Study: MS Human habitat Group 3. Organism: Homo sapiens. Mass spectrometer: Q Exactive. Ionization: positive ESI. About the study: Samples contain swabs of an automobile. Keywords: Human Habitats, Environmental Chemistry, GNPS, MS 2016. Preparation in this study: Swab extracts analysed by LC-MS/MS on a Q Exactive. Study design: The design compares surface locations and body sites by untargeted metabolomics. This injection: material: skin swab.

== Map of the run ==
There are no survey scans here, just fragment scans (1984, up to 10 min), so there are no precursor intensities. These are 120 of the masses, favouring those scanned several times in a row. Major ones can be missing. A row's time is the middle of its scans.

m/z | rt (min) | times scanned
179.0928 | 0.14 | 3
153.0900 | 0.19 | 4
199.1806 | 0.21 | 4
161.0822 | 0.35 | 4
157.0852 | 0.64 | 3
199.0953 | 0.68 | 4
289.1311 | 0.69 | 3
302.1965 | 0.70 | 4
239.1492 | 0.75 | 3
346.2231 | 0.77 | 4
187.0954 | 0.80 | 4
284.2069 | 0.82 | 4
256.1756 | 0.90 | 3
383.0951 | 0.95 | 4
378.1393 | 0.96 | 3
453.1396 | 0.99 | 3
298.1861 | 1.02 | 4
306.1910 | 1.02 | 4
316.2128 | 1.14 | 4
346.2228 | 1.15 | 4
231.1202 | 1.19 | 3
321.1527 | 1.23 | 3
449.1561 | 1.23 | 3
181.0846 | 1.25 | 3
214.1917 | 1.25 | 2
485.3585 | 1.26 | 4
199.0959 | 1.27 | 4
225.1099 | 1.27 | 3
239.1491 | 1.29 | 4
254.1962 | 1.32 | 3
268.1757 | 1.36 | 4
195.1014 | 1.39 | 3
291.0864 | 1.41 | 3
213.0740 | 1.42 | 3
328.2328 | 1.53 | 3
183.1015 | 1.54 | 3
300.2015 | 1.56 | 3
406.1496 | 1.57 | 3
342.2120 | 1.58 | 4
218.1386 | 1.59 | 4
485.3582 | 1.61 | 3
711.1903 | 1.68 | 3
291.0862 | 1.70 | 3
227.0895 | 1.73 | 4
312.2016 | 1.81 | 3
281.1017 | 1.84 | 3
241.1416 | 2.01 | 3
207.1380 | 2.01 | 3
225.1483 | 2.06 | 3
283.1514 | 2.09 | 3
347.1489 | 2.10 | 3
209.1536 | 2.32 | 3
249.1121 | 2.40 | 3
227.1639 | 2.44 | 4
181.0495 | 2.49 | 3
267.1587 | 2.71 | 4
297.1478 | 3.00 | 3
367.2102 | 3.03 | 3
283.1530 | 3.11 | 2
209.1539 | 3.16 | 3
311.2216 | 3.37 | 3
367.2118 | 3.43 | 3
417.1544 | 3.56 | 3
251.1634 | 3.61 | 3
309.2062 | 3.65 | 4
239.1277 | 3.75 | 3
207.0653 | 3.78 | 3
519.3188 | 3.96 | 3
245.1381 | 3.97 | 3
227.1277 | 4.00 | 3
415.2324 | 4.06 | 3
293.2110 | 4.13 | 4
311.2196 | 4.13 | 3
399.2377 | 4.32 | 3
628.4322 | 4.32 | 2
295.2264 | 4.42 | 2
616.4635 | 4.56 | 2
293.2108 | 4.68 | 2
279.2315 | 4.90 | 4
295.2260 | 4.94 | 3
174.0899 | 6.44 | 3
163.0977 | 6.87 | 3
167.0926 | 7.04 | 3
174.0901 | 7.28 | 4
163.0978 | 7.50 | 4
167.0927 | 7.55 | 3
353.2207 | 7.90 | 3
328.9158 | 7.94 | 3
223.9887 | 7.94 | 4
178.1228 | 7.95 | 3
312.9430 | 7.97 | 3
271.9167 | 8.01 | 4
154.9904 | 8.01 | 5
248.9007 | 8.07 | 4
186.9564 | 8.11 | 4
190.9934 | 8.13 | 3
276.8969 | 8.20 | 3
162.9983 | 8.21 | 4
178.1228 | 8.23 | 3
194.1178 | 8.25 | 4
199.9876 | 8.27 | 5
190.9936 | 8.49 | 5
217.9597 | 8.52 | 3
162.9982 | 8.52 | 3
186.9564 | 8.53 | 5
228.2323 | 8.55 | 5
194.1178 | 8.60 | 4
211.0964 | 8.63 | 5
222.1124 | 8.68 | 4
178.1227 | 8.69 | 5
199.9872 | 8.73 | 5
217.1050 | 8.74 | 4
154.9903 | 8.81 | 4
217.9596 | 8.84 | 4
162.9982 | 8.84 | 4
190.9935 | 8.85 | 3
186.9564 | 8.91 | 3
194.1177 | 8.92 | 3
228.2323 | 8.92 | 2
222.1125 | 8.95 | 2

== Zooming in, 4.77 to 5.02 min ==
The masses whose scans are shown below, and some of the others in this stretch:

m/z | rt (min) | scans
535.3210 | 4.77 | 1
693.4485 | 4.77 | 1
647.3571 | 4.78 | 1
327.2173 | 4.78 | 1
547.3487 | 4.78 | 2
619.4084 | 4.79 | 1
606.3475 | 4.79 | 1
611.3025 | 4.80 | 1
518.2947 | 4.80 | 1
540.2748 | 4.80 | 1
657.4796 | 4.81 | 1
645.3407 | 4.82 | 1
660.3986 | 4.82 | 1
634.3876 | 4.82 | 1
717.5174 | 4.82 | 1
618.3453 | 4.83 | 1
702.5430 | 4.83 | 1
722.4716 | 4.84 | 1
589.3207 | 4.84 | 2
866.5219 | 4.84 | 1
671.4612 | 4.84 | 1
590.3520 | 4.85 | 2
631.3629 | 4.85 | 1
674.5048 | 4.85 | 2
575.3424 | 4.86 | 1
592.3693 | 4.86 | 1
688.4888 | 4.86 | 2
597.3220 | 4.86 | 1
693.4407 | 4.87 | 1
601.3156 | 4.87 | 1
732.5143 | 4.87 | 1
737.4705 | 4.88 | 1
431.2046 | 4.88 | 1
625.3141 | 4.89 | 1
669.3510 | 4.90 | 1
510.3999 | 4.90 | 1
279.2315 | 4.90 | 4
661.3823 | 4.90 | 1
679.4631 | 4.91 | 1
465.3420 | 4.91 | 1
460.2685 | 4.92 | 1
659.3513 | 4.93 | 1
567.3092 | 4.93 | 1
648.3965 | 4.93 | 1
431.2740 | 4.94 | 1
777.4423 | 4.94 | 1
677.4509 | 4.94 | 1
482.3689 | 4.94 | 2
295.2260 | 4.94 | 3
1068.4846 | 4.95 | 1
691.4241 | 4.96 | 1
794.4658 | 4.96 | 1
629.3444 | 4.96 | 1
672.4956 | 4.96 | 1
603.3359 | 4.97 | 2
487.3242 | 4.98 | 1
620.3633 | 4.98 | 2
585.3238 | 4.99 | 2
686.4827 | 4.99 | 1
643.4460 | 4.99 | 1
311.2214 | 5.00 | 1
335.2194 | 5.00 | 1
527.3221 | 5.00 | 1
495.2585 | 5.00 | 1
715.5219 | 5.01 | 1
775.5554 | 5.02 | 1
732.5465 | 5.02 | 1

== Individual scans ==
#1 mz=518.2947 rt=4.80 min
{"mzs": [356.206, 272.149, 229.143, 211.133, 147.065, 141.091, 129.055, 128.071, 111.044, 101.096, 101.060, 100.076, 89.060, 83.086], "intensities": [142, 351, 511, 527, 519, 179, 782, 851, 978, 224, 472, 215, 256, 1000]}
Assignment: Candidate ion formulas, none certain: C25H44NO10+, score 0.84. The first would be C25H43NO10 as [M+H]+. If C25H44NO10+: fragment formulas: 356.206 C18H30NO6+, 272.149 C13H22NO5+, 229.143 C12H21O4+, 211.133 C12H19O3+, 147.065 C6H11O4+, 141.091 C8H13O2+, 129.055 C6H9O3+, 128.071 C6H10NO2+, 111.044 C6H7O2+, 101.096 C6H13O+, 101.060 C5H9O2+, 100.076 C5H10NO+, 89.060 C4H9O2+, 83.086 C6H11+.

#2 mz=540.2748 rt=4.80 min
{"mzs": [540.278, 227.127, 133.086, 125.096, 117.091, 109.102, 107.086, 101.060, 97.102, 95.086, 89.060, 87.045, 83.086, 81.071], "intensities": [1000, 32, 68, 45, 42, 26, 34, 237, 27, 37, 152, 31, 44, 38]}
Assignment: Ion formula probably C26H42N3O7S+. The call may need more than this one scan. Confidence 0.52.
Assigned peaks: m/z 81.071 C6H9+ | m/z 83.086 C6H11+ | m/z 87.045 C4H7O2+ | m/z 95.086 C7H11+ | m/z 97.102 C7H13+ | m/z 101.060 C5H9O2+ | m/z 107.086 C8H11+ | m/z 109.102 C8H13+ | m/z 117.091 C6H13O2+ | m/z 227.127 C12H19O4+ | m/z 540.278 C26H42N3O7S+ precursor

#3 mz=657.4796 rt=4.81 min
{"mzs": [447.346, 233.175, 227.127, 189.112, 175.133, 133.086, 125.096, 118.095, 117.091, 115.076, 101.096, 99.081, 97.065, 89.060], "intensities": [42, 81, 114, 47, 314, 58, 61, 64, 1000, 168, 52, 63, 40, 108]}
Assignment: [M+H]+ of C33H68O12, probably PPG (11), CC(O)COC(C)COC(C)COC(C)COC(C)COC(C)COC(C)COC(C)COC(C)COC(C)COC(C)CO. A better scan would help confirm this. Confidence 0.80.
Assigned peaks: m/z 89.060 C4H9O2+ | m/z 97.065 C6H9O+ | m/z 99.081 C6H11O+ | m/z 101.096 C6H13O+ | m/z 115.076 C6H11O2+ | m/z 117.091 C6H13O2+ | m/z 175.133 C9H19O3+ | m/z 189.112 C9H17O4+ | m/z 227.127 C12H19O4+ | m/z 233.175 C12H25O4+
Possible structures for C33H68O12 [M+H]+ (probability): PPG (11), CC(O)COC(C)COC(C)COC(C)COC(C)COC(C)COC(C)COC(C)COC(C)COC(C)COC(C)CO (0.80) | something else (0.20)

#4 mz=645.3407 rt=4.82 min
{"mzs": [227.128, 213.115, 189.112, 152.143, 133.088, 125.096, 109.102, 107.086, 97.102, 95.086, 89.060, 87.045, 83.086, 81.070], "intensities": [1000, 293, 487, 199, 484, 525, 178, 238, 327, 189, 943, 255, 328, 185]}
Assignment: Low-mass fragments fit 152.143 C10H18N+, 109.102 C8H13+, 107.086 C8H11+, 97.102 C7H13+, 95.086 C7H11+, 89.060 C4H9O2+, 87.045 C4H7O2+, 83.086 C6H11+, 81.070 C6H9+. Possible markers: 89.060 (polyethylene glycol unit).

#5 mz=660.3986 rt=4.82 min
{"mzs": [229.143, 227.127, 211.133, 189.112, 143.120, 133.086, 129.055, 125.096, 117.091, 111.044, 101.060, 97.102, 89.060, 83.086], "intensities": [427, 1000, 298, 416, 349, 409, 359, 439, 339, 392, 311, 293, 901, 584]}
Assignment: Low-mass fragments fit 117.091 C6H13O2+, 111.044 C6H7O2+, 101.060 C5H9O2+, 97.102 C7H13+, 89.060 C4H9O2+, 83.086 C6H11+. Possible markers: 89.060 (polyethylene glycol unit).

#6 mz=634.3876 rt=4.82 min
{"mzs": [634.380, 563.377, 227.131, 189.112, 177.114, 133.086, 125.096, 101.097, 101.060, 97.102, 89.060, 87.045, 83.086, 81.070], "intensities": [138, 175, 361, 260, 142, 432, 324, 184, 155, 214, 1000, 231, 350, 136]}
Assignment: Low-mass fragments fit 101.097 C6H13O+, 101.060 C5H9O2+, 97.102 C7H13+, 89.060 C4H9O2+, 87.045 C4H7O2+, 83.086 C6H11+, 81.070 C6H9+. Possible markers: 89.060 (polyethylene glycol unit).

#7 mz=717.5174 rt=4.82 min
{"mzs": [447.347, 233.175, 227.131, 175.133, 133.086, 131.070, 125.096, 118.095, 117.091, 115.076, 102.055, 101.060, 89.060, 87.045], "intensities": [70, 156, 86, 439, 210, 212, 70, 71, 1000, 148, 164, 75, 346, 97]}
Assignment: Low-mass fragments fit 117.091 C6H13O2+, 115.076 C6H11O2+, 102.055 C4H8NO2+, 101.060 C5H9O2+, 89.060 C4H9O2+, 87.045 C4H7O2+. Possible markers: 89.060 (polyethylene glycol unit). Candidate ion formulas, none certain: C38H74N2O8P+, score 0.26.

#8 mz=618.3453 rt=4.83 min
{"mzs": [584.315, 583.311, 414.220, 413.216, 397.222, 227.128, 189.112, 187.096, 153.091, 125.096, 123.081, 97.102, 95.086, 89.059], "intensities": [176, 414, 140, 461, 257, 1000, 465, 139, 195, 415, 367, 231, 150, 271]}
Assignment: Losses from the precursor: H2O + NH3 to 583.311. Low-mass fragments fit 123.081 C8H11O+, 97.102 C7H13+, 95.086 C7H11+, 89.059 C4H9O2+. Possible markers: 89.059 (polyethylene glycol unit).

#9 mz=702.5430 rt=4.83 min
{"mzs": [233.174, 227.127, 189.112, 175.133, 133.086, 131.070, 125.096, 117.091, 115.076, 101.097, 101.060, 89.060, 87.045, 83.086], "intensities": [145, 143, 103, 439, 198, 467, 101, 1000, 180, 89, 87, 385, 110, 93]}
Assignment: Low-mass fragments fit 131.070 C6H11O3+, 117.091 C6H13O2+, 115.076 C6H11O2+, 101.097 C6H13O+, 101.060 C5H9O2+, 89.060 C4H9O2+, 87.045 C4H7O2+, 83.086 C6H11+. Possible markers: 89.060 (polyethylene glycol unit).

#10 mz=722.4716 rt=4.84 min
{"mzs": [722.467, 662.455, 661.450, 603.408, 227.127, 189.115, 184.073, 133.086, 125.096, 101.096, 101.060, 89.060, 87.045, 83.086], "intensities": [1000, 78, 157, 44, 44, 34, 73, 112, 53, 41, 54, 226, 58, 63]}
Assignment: Low-mass fragments fit 101.096 C6H13O+, 101.060 C5H9O2+, 89.060 C4H9O2+, 87.045 C4H7O2+, 83.086 C6H11+. Possible markers: 89.060 (polyethylene glycol unit). Candidate ion formulas, none certain: C40H69NO8P+, score 0.13.

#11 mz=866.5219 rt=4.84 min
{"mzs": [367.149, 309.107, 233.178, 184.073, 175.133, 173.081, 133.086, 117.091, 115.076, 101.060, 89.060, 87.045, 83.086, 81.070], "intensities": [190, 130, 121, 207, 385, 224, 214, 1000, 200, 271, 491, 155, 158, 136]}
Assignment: Low-mass fragments fit 117.091 C6H13O2+, 115.076 C6H11O2+, 101.060 C5H9O2+, 89.060 C4H9O2+, 87.045 C4H7O2+, 83.086 C6H11+, 81.070 C6H9+. Possible markers: 89.060 (polyethylene glycol unit).

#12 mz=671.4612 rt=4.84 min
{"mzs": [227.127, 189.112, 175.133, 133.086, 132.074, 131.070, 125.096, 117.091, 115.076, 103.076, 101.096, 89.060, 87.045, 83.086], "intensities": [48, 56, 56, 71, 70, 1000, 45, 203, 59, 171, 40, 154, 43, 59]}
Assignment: Low-mass fragments fit 117.091 C6H13O2+, 115.076 C6H11O2+, 103.076 C5H11O2+, 89.060 C4H9O2+, 83.086 C6H11+. Possible markers: 89.060 (polyethylene glycol unit). Candidate ion formulas, none certain: C37H68O8P+, score 0.15; C32H68N2O10P+, score 0.09.

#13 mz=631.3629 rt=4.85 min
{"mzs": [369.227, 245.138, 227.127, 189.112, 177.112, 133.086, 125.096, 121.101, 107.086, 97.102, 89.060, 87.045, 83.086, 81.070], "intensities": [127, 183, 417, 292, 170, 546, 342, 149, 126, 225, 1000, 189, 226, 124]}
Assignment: Low-mass fragments fit 121.101 C9H13+, 107.086 C8H11+, 97.102 C7H13+, 89.060 C4H9O2+, 87.045 C4H7O2+, 83.086 C6H11+, 81.070 C6H9+. Possible markers: 89.060 (polyethylene glycol unit).

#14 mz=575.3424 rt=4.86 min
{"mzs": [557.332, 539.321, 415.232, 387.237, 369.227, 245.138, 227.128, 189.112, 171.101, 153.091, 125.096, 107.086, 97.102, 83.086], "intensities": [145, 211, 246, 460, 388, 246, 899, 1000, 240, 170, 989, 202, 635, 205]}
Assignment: Ion formula probably C29H51O11+.
Assigned peaks: m/z 83.086 C6H11+ | m/z 97.102 C7H13+ | m/z 107.086 C8H11+ | m/z 153.091 C9H13O2+ | m/z 171.101 C9H15O3+ | m/z 189.112 C9H17O4+ | m/z 227.128 C12H19O4+ | m/z 245.138 C12H21O5+ | m/z 369.227 C20H33O6+ | m/z 387.237 C20H35O7+ | m/z 415.232 C21H35O8+ | m/z 539.321 C29H47O9+ loss of 2 H2O | m/z 557.332 C29H49O10+ loss of H2O

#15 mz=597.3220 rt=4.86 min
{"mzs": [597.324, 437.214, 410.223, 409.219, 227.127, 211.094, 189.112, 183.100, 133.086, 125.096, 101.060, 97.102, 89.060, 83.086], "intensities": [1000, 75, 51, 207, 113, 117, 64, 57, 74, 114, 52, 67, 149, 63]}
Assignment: Ion formula probably C29H50NaO11+.
Assigned peaks: m/z 83.086 C6H11+ | m/z 89.060 C4H9O2+ | m/z 97.102 C7H13+ | m/z 101.060 C5H9O2+ | m/z 183.100 C8H16NaO3+ | m/z 189.112 C9H17O4+ | m/z 211.094 C9H16NaO4+ | m/z 227.127 C12H19O4+ | m/z 409.219 C20H34NaO7+ | m/z 437.214 C21H34NaO8+ | m/z 597.324 C29H50NaO11+ precursor

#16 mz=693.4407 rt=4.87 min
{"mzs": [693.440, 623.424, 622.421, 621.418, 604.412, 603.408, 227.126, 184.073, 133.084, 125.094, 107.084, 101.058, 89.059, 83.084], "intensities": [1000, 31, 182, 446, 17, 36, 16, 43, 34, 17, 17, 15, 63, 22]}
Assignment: C33H66NaO13+; most likely C33H66O13 as [M+Na]+. No structure assigned. This ion alone may not settle the call. Confidence 0.90.

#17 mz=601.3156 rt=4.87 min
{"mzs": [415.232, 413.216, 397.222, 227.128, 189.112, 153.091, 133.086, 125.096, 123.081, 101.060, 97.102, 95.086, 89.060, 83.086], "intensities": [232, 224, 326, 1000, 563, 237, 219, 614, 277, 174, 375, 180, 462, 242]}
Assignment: Low-mass fragments fit 123.081 C8H11O+, 101.060 C5H9O2+, 97.102 C7H13+, 95.086 C7H11+, 89.060 C4H9O2+, 83.086 C6H11+. Possible markers: 89.060 (polyethylene glycol unit).

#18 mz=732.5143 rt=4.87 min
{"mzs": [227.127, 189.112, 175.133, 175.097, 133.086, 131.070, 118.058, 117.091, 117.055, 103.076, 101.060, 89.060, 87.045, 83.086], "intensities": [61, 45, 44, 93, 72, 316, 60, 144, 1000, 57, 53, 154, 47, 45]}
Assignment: Low-mass fragments fit 131.070 C6H11O3+, 117.091 C6H13O2+, 117.055 C5H9O3+, 103.076 C5H11O2+, 101.060 C5H9O2+, 89.060 C4H9O2+. Possible markers: 89.060 (polyethylene glycol unit). Candidate ion formulas, none certain: C39H75NO9P+, score 0.24; C41H70N3O8+, score 0.08.

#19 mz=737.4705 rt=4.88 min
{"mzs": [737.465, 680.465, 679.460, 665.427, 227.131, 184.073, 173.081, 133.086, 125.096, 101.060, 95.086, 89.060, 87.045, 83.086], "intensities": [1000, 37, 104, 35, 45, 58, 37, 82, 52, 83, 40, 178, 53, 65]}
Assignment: Low-mass fragments fit 101.060 C5H9O2+, 95.086 C7H11+, 89.060 C4H9O2+, 87.045 C4H7O2+, 83.086 C6H11+. Possible markers: 89.060 (polyethylene glycol unit).

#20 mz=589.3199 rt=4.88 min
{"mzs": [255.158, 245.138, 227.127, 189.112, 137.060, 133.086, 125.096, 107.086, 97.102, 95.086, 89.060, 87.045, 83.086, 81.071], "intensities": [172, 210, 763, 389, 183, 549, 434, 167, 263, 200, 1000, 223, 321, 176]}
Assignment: Ion formula probably C29H49O12+.
Assigned peaks: m/z 81.071 C6H9+ | m/z 83.086 C6H11+ | m/z 87.045 C4H7O2+ | m/z 89.060 C4H9O2+ | m/z 95.086 C7H11+ | m/z 97.102 C7H13+ | m/z 107.086 C8H11+ | m/z 137.060 C8H9O2+ | m/z 189.112 C9H17O4+ | m/z 227.127 C12H19O4+ | m/z 245.138 C12H21O5+ | m/z 255.158 C14H23O4+

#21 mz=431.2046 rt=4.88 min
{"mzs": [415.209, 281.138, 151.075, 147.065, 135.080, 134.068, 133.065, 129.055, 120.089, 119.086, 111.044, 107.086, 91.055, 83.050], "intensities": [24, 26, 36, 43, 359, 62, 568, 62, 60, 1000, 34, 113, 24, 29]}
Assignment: Ion formula probably C24H31O7+. Confidence 0.58.
Assigned peaks: m/z 107.086 C8H11+ | m/z 119.086 C9H11+ | m/z 129.055 C6H9O3+ | m/z 133.065 C9H9O+ | m/z 135.080 C9H11O+ | m/z 147.065 C6H11O4+

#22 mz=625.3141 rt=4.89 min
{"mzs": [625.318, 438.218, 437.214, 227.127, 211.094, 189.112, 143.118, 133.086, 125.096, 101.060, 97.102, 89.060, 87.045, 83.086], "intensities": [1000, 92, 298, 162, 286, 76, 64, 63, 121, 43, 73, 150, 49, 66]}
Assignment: Low-mass fragments fit 101.060 C5H9O2+, 97.102 C7H13+, 89.060 C4H9O2+, 87.045 C4H7O2+, 83.086 C6H11+. Possible markers: 89.060 (polyethylene glycol unit).

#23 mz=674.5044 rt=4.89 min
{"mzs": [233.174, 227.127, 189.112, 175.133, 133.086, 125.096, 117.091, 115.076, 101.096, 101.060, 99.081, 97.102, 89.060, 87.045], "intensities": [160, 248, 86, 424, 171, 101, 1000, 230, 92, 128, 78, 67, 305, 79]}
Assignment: Comes out with scan 3, and together they fit one molecule, C33H68O12, as [M+H]+ there and [M+NH4]+ here. Tentatively PPG (11), CC(O)COC(C)COC(C)COC(C)COC(C)COC(C)COC(C)COC(C)COC(C)COC(C)COC(C)CO (C33H68O12, [M+NH4]+). Confidence 0.51.
Assigned peaks: m/z 87.045 C4H7O2+ | m/z 89.060 C4H9O2+ | m/z 97.102 C7H13+ | m/z 99.081 C6H11O+ | m/z 101.060 C5H9O2+ | m/z 101.096 C6H13O+ | m/z 115.076 C6H11O2+ | m/z 117.091 C6H13O2+ | m/z 175.133 C9H19O3+ | m/z 189.112 C9H17O4+ | m/z 227.127 C12H19O4+ | m/z 233.174 C12H25O4+
Possible structures for C33H68O12 [M+NH4]+ (probability): PPG (11), CC(O)COC(C)COC(C)COC(C)COC(C)COC(C)COC(C)COC(C)COC(C)COC(C)COC(C)CO (0.51) | something else (0.49)

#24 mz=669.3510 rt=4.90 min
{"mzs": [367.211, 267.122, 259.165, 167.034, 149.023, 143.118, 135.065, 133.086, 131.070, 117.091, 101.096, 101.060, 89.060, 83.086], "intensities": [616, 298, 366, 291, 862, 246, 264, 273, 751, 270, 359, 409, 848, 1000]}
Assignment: Low-mass fragments fit 117.091 C6H13O2+, 101.096 C6H13O+, 101.060 C5H9O2+, 89.060 C4H9O2+, 83.086 C6H11+. Possible markers: 89.060 (polyethylene glycol unit).

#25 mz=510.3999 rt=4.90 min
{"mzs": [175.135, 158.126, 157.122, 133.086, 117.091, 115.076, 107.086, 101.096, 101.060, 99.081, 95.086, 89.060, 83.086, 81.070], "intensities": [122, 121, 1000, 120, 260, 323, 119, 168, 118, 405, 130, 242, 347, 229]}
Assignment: Candidate ion formulas, none certain: C26H56NO8+, score 0.52. The first would be C26H52O8 as [M+NH4]+. If C26H56NO8+: fragments: 157.122 C9H17O2+, 117.091 C6H13O2+, 115.076 C6H11O2+, 107.086 C8H11+, 101.096 C6H13O+, 101.060 C5H9O2+, 99.081 C6H11O+, 95.086 C7H11+, 89.060 C4H9O2+, 83.086 C6H11+, 81.070 C6H9+.

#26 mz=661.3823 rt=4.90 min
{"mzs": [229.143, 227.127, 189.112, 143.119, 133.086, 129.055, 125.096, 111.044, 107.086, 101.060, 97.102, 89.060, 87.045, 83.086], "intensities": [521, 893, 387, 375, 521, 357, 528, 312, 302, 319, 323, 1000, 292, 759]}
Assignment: Low-mass fragments fit 129.055 C6H9O3+, 111.044 C6H7O2+, 107.086 C8H11+, 101.060 C5H9O2+, 97.102 C7H13+, 89.060 C4H9O2+, 87.045 C4H7O2+, 83.086 C6H11+. Possible markers: 89.060 (polyethylene glycol unit).

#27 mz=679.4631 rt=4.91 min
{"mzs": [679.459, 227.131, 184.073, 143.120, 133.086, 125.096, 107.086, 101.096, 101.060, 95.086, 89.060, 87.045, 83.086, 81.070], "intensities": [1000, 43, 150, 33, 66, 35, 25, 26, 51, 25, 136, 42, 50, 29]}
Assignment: Low-mass fragments fit 107.086 C8H11+, 101.096 C6H13O+, 101.060 C5H9O2+, 95.086 C7H11+, 89.060 C4H9O2+, 87.045 C4H7O2+, 83.086 C6H11+, 81.070 C6H9+. Possible markers: 89.060 (polyethylene glycol unit).

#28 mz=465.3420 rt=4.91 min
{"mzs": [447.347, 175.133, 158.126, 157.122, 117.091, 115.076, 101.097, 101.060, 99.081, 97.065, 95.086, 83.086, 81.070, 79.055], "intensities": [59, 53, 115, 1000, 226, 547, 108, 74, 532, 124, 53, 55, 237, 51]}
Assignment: C24H49O8+; most likely C24H48O8 as [M+H]+. No structure assigned. Confidence 0.88.
Assigned peaks: m/z 79.055 C6H7+ | m/z 81.070 C6H9+ | m/z 83.086 C6H11+ | m/z 95.086 C7H11+ | m/z 97.065 C6H9O+ | m/z 99.081 C6H11O+ | m/z 101.060 C5H9O2+ | m/z 101.097 C6H13O+ | m/z 115.076 C6H11O2+ | m/z 117.091 C6H13O2+ | m/z 157.122 C9H17O2+ | m/z 175.133 C9H19O3+
Possible structures for C24H48O8 [M+H]+ (probability): C=CCOCC(C)OCC(C)OCC(C)OCC(C)OCC(C)OCC(C)OCC(C)O (in silico) (0.16) | CCC(C)(C)C(=O)OCC(C)OCC(C)OCC(C)OCC(C)OCC(C)OCC(C)O (0.03) | something else (0.81)

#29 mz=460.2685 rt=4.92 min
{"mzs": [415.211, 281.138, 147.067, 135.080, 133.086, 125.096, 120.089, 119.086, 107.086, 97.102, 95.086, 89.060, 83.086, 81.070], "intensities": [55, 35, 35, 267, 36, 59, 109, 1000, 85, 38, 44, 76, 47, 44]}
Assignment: Candidate ion formulas, none certain: C26H38NO6+, score 0.68. If C26H38NO6+: assigned ions: 415.211 C24H31O6+, 135.080 C9H11O+, 119.086 C9H11+, 107.086 C8H11+, 95.086 C7H11+, 83.086 C6H11+, 81.070 C6H9+. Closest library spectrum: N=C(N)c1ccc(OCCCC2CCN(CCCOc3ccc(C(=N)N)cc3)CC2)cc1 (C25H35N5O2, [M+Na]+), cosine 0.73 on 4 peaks; too weak to name it.

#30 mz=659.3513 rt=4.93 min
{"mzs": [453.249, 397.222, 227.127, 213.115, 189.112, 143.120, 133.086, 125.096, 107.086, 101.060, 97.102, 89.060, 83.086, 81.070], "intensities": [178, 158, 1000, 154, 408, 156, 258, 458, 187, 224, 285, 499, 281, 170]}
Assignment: Low-mass fragments fit 107.086 C8H11+, 101.060 C5H9O2+, 97.102 C7H13+, 89.060 C4H9O2+, 83.086 C6H11+, 81.070 C6H9+. Possible markers: 89.060 (polyethylene glycol unit).

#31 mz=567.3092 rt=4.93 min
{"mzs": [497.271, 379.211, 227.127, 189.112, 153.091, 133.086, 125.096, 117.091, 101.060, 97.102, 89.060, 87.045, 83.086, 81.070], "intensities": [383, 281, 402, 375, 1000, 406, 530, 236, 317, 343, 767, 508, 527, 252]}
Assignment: Low-mass fragments fit 117.091 C6H13O2+, 101.060 C5H9O2+, 97.102 C7H13+, 89.060 C4H9O2+, 87.045 C4H7O2+, 83.086 C6H11+, 81.070 C6H9+. Possible markers: 89.060 (polyethylene glycol unit).

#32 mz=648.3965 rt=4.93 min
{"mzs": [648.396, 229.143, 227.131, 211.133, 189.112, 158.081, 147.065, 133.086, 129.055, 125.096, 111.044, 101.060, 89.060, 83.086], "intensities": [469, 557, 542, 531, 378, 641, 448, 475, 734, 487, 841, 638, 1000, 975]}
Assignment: Ion formula probably C32H58NO12+. A better scan would help confirm this. Confidence 0.83.
Assigned peaks: m/z 83.086 C6H11+ | m/z 89.060 C4H9O2+ | m/z 101.060 C5H9O2+ | m/z 111.044 C6H7O2+ | m/z 129.055 C6H9O3+ | m/z 147.065 C6H11O4+ | m/z 158.081 C7H12NO3+ | m/z 189.112 C9H17O4+ | m/z 211.133 C12H19O3+ | m/z 227.131 C15H17NO+• | m/z 229.143 C12H21O4+ | m/z 648.396 C32H58NO12+ precursor

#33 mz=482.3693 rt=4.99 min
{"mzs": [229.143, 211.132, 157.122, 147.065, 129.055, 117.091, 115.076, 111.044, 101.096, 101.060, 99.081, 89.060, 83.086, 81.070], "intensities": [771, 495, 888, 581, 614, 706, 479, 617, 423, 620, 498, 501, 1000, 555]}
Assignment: Elutes with scan 28, and together they fit one molecule, C24H48O8, as [M+H]+ there and [M+NH4]+ here. So this ion is probably C24H52NO8+.
Assigned peaks: m/z 81.070 C6H9+ | m/z 83.086 C6H11+ | m/z 89.060 C4H9O2+ | m/z 99.081 C6H11O+ | m/z 101.060 C5H9O2+ | m/z 101.096 C6H13O+ | m/z 111.044 C6H7O2+ | m/z 115.076 C6H11O2+ | m/z 117.091 C6H13O2+ | m/z 129.055 C6H9O3+ | m/z 147.065 C6H11O4+ | m/z 157.122 C9H17O2+ | m/z 211.132 C12H19O3+ | m/z 229.143 C12H21O4+

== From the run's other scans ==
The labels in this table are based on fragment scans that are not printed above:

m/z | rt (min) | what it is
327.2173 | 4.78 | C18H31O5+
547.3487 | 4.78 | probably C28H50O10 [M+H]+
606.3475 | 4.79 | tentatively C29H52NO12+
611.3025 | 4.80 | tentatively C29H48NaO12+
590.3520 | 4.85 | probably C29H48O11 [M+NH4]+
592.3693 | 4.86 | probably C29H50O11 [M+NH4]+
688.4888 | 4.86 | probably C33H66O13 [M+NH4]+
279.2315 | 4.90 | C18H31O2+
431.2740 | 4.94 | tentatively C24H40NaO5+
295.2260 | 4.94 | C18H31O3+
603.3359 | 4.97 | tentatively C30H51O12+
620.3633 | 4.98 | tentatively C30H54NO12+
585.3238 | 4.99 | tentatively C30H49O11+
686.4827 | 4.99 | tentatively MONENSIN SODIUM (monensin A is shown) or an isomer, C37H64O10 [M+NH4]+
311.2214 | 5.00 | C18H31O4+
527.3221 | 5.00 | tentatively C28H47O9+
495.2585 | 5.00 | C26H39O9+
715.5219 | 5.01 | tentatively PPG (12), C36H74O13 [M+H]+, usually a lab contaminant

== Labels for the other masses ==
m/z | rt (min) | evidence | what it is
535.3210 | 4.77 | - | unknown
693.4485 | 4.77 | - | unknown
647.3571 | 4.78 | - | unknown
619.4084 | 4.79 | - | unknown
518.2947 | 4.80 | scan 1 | unknown
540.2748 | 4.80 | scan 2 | tentatively C26H42N3O7S+
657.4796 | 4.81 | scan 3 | likely PPG (11), C33H68O12 [M+H]+, usually a lab contaminant
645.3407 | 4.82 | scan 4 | unknown
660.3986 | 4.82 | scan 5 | unknown
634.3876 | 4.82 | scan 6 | unknown
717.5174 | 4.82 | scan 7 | unknown
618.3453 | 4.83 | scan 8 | unknown
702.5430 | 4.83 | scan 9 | unknown
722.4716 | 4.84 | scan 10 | unknown
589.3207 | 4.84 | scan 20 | tentatively C29H49O12+
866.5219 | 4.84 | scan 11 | unknown
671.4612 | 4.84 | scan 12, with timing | probably [M+H]+ of the molecule that gives 693.4407 (C33H66O13)
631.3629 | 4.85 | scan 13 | unknown
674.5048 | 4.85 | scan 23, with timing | probably [M+NH4]+ of the molecule that gives 657.4796 (likely PPG (11)), usually a lab contaminant
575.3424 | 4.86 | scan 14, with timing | probably [M+H]+ of the molecule that gives 592.3693 (C29H50O11)
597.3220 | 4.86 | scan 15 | tentatively C29H50NaO11+
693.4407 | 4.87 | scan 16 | probably C33H66O13 [M+Na]+
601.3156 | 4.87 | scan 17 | unknown
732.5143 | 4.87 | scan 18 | unknown
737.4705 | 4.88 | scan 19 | unknown
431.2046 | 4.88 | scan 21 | tentatively C24H31O7+
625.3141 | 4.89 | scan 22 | unknown
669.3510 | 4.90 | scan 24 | unknown
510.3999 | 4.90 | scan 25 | unknown
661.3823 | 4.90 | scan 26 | unknown
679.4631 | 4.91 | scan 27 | unknown
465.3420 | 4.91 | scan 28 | probably C24H48O8 [M+H]+
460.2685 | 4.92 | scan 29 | unknown
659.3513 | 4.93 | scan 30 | unknown
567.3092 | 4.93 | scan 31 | unknown
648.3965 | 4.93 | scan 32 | tentatively C32H58NO12+
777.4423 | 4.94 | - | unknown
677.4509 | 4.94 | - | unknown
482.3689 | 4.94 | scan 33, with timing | probably [M+NH4]+ of the molecule that gives 465.3420 (C24H48O8)
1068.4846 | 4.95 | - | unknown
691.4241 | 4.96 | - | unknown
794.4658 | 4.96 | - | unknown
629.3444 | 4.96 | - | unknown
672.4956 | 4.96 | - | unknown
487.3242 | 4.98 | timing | probably [M+Na]+ of the molecule that gives 465.3420 (C24H48O8)
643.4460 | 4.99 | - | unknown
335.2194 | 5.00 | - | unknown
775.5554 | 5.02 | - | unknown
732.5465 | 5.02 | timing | probably [M+NH4]+ of the molecule that gives 715.5219 (tentatively PPG (12)), usually a lab contaminant

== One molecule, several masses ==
- At 4.81 min, 2 masses probably come from one molecule, likely PPG (11) (C33H68O12), usually a lab contaminant: 657.4796 [M+H]+ and 674.5048 [M+NH4]+.
- At 4.86 min, 2 masses probably come from one molecule, C29H50O11: 592.3693 [M+NH4]+ and 575.3424 [M+H]+.
- At 4.87 min, 2 masses probably come from one molecule, C33H66O13: 693.4407 [M+Na]+ and 671.4612 [M+H]+.
- At 4.91 min, 3 masses probably come from one molecule, C24H48O8: 465.3420 [M+H]+, 487.3242 [M+Na]+ and 482.3689 [M+NH4]+.
- At 5.01 min, 2 masses probably come from one molecule, tentatively PPG (12) (C36H74O13), usually a lab contaminant: 715.5219 [M+H]+ and 732.5465 [M+NH4]+.